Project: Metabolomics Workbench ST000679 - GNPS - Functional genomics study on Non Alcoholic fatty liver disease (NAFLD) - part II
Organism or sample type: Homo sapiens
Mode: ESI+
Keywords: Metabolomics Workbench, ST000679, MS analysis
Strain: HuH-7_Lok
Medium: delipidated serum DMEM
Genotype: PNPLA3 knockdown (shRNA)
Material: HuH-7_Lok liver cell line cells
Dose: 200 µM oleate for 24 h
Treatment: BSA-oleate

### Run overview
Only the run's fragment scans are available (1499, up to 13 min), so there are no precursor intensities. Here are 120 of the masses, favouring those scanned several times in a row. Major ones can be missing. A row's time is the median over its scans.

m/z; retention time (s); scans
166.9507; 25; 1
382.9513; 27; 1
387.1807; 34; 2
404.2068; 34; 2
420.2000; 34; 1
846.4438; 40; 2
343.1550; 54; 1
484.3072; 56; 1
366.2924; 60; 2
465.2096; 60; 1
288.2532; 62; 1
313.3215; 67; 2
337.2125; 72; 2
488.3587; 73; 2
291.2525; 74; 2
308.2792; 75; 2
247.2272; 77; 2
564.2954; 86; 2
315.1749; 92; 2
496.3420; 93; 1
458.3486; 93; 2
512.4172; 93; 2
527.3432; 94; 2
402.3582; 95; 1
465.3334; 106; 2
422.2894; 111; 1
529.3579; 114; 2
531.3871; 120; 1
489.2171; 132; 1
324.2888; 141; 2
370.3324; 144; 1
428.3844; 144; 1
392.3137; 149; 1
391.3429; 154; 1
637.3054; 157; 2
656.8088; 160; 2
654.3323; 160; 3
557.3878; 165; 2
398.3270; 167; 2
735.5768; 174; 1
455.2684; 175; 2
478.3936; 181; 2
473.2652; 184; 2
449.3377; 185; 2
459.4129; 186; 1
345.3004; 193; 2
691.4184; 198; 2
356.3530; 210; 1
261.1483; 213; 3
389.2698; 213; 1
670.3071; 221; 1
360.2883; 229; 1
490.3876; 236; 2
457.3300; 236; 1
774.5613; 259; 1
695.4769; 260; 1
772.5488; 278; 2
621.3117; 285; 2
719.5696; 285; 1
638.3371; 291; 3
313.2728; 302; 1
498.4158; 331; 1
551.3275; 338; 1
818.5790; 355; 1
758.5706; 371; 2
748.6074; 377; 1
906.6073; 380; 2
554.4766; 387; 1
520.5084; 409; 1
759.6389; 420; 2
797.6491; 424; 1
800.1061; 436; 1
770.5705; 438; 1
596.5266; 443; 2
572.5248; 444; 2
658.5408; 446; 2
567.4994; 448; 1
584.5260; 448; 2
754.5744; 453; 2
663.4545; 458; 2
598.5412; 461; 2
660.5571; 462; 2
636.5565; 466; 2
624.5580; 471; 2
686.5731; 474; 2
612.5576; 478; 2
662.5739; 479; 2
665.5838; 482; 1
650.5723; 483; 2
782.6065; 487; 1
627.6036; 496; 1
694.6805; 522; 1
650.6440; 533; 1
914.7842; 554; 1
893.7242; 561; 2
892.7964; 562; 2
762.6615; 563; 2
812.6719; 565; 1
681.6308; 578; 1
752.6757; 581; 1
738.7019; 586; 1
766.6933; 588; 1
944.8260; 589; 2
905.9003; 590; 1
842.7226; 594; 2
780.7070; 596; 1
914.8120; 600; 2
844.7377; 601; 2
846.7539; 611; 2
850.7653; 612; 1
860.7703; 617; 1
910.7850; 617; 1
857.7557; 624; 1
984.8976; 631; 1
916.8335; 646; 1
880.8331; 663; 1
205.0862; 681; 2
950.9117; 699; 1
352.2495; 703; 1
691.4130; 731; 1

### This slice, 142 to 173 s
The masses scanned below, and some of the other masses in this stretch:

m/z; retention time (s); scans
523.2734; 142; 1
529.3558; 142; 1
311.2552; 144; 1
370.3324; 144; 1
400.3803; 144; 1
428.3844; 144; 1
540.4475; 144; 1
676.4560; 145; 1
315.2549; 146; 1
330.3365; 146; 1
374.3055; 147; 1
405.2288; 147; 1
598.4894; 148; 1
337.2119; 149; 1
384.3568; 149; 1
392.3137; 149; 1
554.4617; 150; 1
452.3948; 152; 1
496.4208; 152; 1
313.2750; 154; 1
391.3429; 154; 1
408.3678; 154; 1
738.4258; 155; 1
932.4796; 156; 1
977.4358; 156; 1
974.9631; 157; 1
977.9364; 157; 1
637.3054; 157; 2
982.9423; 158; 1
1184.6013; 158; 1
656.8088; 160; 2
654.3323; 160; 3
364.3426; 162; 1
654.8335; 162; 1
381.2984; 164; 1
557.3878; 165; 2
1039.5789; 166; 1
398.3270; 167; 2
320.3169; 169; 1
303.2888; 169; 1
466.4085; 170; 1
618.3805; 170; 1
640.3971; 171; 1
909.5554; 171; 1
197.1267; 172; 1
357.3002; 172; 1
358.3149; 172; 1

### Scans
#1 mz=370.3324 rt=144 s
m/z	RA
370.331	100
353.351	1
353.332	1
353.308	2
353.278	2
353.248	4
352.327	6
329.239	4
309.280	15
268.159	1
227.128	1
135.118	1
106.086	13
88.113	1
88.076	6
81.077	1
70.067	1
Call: Ion formula C22H44NO3+; adduct and structure open. A better scan would help confirm this.
Annotated peaks: 88.076 C4H10NO+; 106.086 C4H12NO2+; 135.118 C10H15+; 309.280 C20H37O2+; 353.308 C22H41O3+; 370.331 C22H44NO3+ (precursor)

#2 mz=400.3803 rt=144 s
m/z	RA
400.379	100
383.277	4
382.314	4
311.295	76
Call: Tentative composition C24H50NO3+. A better scan would help confirm this.
Annotated peaks: 311.295 C20H39O2+; 400.379 C24H50NO3+ (precursor)

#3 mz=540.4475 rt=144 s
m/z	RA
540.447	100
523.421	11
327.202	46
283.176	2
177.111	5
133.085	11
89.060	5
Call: C28H62NO8+; most likely C28H58O8 as [M+NH4]+. No structure assigned.
Candidates for C28H58O8 [M+NH4]+, with the chance of each: CCCCCCCCCCCCCCOCCOCCOCCOCCOCCOCCOCCO, p=0.26; CCCCCCCCCCCCC(C)OCCOCCOCCOCCOCCOCCOCCO (in silico), p=0.06; other, p=0.68
Annotated peaks: 283.176 C12H27O7+; 327.202 C14H31O8+; 523.421 C28H59O8+; 540.447 C28H62NO8+ (precursor)

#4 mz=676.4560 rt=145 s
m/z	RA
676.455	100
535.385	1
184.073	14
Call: C35H67NO9P+; most likely C35H66NO9P as [M+H]+. No structure assigned. A better scan would help confirm this.
Annotated peaks: 184.073 C5H15NO4P+; 676.455 C35H67NO9P+ (precursor)

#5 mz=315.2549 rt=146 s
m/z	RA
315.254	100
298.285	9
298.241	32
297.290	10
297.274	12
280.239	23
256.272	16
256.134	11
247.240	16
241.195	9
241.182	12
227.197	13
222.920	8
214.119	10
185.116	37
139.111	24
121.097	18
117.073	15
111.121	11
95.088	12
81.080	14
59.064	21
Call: Ion formula C18H35O4+; adduct and structure open. A better scan would help confirm this.

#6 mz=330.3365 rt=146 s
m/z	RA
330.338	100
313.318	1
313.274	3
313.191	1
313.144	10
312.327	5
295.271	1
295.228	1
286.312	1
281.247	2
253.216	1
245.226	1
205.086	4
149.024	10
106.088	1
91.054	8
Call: Tentative composition C20H44NO2+.

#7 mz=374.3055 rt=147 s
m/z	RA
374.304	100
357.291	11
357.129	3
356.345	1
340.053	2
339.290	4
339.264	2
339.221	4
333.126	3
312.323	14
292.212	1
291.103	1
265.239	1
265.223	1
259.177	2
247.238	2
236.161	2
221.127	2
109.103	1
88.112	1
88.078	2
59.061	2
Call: Tentative composition C22H41NNaO2+. This ion alone may not settle the call.

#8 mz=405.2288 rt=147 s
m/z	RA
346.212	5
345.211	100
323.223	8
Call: Candidate ion formulas, none certain: C24H29N4O2+ 0.27.

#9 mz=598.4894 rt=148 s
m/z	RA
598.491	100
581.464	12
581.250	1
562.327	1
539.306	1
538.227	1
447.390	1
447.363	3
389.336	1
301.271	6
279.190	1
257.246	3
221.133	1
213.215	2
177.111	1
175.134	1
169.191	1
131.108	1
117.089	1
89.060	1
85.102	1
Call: Mass differences fit NH3 to 581.464. Fragments with one fitting formula: 131.108 C7H15O2+, 89.060 C4H9O2+, 85.102 C6H13+.

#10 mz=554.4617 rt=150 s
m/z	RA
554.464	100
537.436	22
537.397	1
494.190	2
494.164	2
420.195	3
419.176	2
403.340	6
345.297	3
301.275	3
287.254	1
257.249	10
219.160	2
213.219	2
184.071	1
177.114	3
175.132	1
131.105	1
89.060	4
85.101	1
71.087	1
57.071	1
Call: Tentative composition C29H64NO8+. This spectrum alone may not be enough to confirm it.
Candidates for C29H60O8 [M+NH4]+, with the chance of each: CCCCCCCCCCOCC(C)OCC(C)OCC(C)OCC(C)OCC(C)OCCOCCO (in silico), p=0.12; other, p=0.88
Annotated peaks: 85.101 C6H13+; 219.160 C11H23O4+; 257.249 C16H33O2+; 301.275 C18H37O3+; 537.436 C29H61O8+; 554.464 C29H64NO8+ (precursor)

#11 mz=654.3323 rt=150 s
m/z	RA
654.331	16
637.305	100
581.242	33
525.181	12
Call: [M+NH4]+ of C33H50O8P2; best candidate, uncertain: CC(C)(C)c1ccc(OP2(=O)OCC3(CO2)COP(=O)(Oc2ccc(C(C)(C)C)cc2C(C)(C)C)OC3)c(C(C)(C)C)c1.
Candidates for C33H50O8P2 [M+NH4]+, with the chance of each: CC(C)(C)c1ccc(OP2(=O)OCC3(CO2)COP(=O)(Oc2ccc(C(C)(C)C)cc2C(C)(C)C)OC3)c(C(C)(C)C)c1, p=0.63; other, p=0.37
Annotated peaks: 525.181 C25H35O8P2+; 581.242 C29H43O8P2+; 637.305 C33H51O8P2+; 654.331 C33H54NO8P2+ (precursor)

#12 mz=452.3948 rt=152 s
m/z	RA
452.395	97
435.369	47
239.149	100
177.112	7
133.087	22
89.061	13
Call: C24H54NO6+; most likely C24H50O6 as [M+NH4]+. No structure assigned.
Candidates for C24H50O6 [M+NH4]+, with the chance of each: CCCCCCCCCCCCCCOCCOCCOCCOCCOCCO, p=0.43; CCCCCCCCCCCCC(C)OCCOCCOCCOCCOCCO (in silico), p=0.05; other, p=0.52
Annotated peaks: 239.149 C10H23O6+; 435.369 C24H51O6+; 452.395 C24H54NO6+ (precursor)

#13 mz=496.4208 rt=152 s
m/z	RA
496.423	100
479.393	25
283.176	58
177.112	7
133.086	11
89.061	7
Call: C26H58NO7+; most likely C26H54O7 as [M+NH4]+. No structure assigned. Class: Organooxygen compounds.
Annotated peaks: 283.176 C12H27O7+; 479.393 C26H55O7+; 496.423 C26H58NO7+ (precursor)

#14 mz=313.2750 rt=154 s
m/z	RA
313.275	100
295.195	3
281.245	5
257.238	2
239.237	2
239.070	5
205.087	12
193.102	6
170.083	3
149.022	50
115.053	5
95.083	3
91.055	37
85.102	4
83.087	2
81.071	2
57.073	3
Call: Fragments with one fitting formula: 91.055 C7H7+, 85.102 C6H13+. Often a marker: 91.055 (benzyl or tropylium); isomers are possible.

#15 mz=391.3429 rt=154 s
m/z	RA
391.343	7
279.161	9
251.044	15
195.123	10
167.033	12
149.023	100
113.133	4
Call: Ion formula C22H47O5+; adduct and structure open. This ion alone may not settle the call.

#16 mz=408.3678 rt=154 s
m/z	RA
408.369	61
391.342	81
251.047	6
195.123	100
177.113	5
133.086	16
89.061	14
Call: Tentatively 2-[2-[2-(2-tetradecoxyethoxy)ethoxy]ethoxy]ethanol, CCCCCCCCCCCCCCOCCOCCOCCOCCO or a related isomer (C22H46O5, [M+NH4]+).
Annotated peaks: 195.123 C8H19O5+; 391.342 C22H47O5+; 408.369 C22H50NO5+ (precursor)

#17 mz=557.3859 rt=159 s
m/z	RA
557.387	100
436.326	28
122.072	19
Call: C32H53N4O2S+; most likely C32H53N4O2S as [M]+. No structure assigned.
Candidates for C32H53N4O2S [M]+, with the chance of each: CCCCCCCCC=CCCCCCCCCCC(=O)OCCc1sc[n+](Cc2cnc(C)nc2N)c1C (in silico), p=0.12; CCCCCCCCC=CCCCCCCCCCC(=O)Nc1nc(C)ncc1C[n+]1csc(CCO)c1C (in silico), p=0.08; other, p=0.80
Annotated peaks: 122.072 C6H8N3+; 436.326 C26H46NO2S+; 557.387 C32H53N4O2S+ (precursor)

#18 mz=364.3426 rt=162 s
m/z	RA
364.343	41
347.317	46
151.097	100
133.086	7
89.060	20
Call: Likely 2-[2-(2-tetradecoxyethoxy)ethoxy]ethanol, CCCCCCCCCCCCCCOCCOCCOCCO or a close isomer (C20H42O4, [M+NH4]+). Class: Organooxygen compounds.
Annotated peaks: 151.097 C6H15O4+; 347.317 C20H43O4+; 364.343 C20H46NO4+ (precursor)

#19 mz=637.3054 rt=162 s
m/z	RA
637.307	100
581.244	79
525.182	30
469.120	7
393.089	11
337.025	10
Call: Appears at about the same time as scan 11, and together they fit one molecule, C33H50O8P2, as [M+NH4]+ there and [M+H]+ here. That would make the ion C33H51O8P2+.
Annotated peaks: 393.089 C15H23O8P2+; 469.120 C21H27O8P2+; 525.182 C25H35O8P2+; 581.244 C29H43O8P2+; 637.307 C33H51O8P2+ (precursor)

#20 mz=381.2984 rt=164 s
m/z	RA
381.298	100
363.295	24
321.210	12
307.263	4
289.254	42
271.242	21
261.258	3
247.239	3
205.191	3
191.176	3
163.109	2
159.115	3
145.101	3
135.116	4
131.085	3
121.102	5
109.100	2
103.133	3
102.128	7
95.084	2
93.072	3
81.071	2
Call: C23H41O4+; most likely C23H40O4 as [M+H]+. No structure assigned.
Annotated peaks: 81.071 C6H9+; 121.102 C9H13+; 131.085 C10H11+; 135.116 C10H15+; 145.101 C11H13+; 261.258 C19H33+; 271.242 C20H31+; 289.254 C20H33O+; 307.263 C20H35O2+; 381.298 C23H41O4+ (precursor)

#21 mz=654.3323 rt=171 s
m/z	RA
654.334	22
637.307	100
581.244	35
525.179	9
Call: [M+NH4]+ of C33H50O8P2; best candidate, uncertain: CC(C)(C)c1ccc(OP2(=O)OCC3(CO2)COP(=O)(Oc2ccc(C(C)(C)C)cc2C(C)(C)C)OC3)c(C(C)(C)C)c1.
Candidates for C33H50O8P2 [M+NH4]+, with the chance of each: CC(C)(C)c1ccc(OP2(=O)OCC3(CO2)COP(=O)(Oc2ccc(C(C)(C)C)cc2C(C)(C)C)OC3)c(C(C)(C)C)c1, p=0.63; other, p=0.37
Annotated peaks: 525.179 C25H35O8P2+; 581.244 C29H43O8P2+; 637.307 C33H51O8P2+; 654.334 C33H54NO8P2+ (precursor)

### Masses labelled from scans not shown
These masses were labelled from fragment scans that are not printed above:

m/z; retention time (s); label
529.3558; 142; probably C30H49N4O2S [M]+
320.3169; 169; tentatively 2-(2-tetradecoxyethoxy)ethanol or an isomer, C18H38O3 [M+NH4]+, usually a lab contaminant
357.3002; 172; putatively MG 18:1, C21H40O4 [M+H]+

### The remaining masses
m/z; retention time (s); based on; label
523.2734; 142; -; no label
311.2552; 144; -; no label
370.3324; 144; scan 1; probably C22H44NO3+
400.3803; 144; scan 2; tentatively C24H50NO3+
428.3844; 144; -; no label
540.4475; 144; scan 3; probably C28H58O8 [M+NH4]+, in a PEG-type series, so probably a contaminant
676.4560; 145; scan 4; probably C35H66NO9P [M+H]+
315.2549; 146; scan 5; probably C18H35O4+
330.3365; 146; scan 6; tentatively C20H44NO2+
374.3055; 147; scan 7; tentatively C22H41NNaO2+
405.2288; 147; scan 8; no label
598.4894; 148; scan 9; no label
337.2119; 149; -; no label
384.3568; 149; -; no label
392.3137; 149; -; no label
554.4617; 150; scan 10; tentatively C29H64NO8+
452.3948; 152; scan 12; probably C24H50O6 [M+NH4]+, in a PEG-type series, so probably a contaminant
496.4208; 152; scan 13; probably C26H54O7 [M+NH4]+, in a PEG-type series, so probably a contaminant
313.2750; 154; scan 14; no label
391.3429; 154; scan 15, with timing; probably [M+H]+ of the molecule that gives 408.3678 (C22H46O5), usually a lab contaminant
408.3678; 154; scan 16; tentatively 2-[2-[2-(2-tetradecoxyethoxy)ethoxy]ethoxy]ethanol or an isomer, C22H46O5 [M+NH4]+, usually a lab contaminant
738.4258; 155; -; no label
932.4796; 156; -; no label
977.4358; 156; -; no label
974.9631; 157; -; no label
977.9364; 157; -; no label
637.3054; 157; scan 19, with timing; probably [M+H]+ of the molecule that gives 654.3323 (C33H50O8P2), usually a lab contaminant
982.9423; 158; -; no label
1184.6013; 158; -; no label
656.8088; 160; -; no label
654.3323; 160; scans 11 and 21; tentatively CC(C)(C)c1ccc(OP2(=O)OCC3(CO2)COP(=O)(Oc2ccc(C(C)(C)C)cc2C(C)(C)C)OC3)c(C(C)(C)C)c1, C33H50O8P2 [M+NH4]+, usually a lab contaminant
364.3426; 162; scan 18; likely 2-[2-(2-tetradecoxyethoxy)ethoxy]ethanol or an isomer, C20H42O4 [M+NH4]+, usually a lab contaminant
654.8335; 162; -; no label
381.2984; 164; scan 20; probably C23H40O4 [M+H]+
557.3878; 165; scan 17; probably C32H53N4O2S [M]+
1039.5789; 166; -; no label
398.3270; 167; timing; probably [M+NH4]+ of the molecule that gives 381.2984 (C23H40O4)
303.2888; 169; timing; probably [M+H]+ of the molecule that gives 320.3169 (tentatively 2-(2-tetradecoxyethoxy)ethanol or an isomer), usually a lab contaminant
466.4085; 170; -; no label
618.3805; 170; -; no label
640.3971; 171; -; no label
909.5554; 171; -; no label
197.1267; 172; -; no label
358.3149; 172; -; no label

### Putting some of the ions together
- At 154 s, 2 masses probably come from one molecule, tentatively 2-[2-[2-(2-tetradecoxyethoxy)ethoxy]ethoxy]ethanol or an isomer (C22H46O5), usually a lab contaminant: 408.3678 [M+NH4]+ and 391.3429 [M+H]+.
- At 160 s, 2 masses probably come from one molecule, tentatively CC(C)(C)c1ccc(OP2(=O)OCC3(CO2)COP(=O)(Oc2ccc(C(C)(C)C)cc2C(C)(C)C)OC3)c(C(C)(C)C)c1 (C33H50O8P2), usually a lab contaminant: 654.3323 [M+NH4]+ and 637.3054 [M+H]+.
- At 164 s, 2 masses probably come from one molecule, C23H40O4: 381.2984 [M+H]+ and 398.3270 [M+NH4]+.
- At 169 s, 2 masses probably come from one molecule, tentatively 2-(2-tetradecoxyethoxy)ethanol or an isomer (C18H38O3), usually a lab contaminant: 320.3169 [M+NH4]+ and 303.2888 [M+H]+.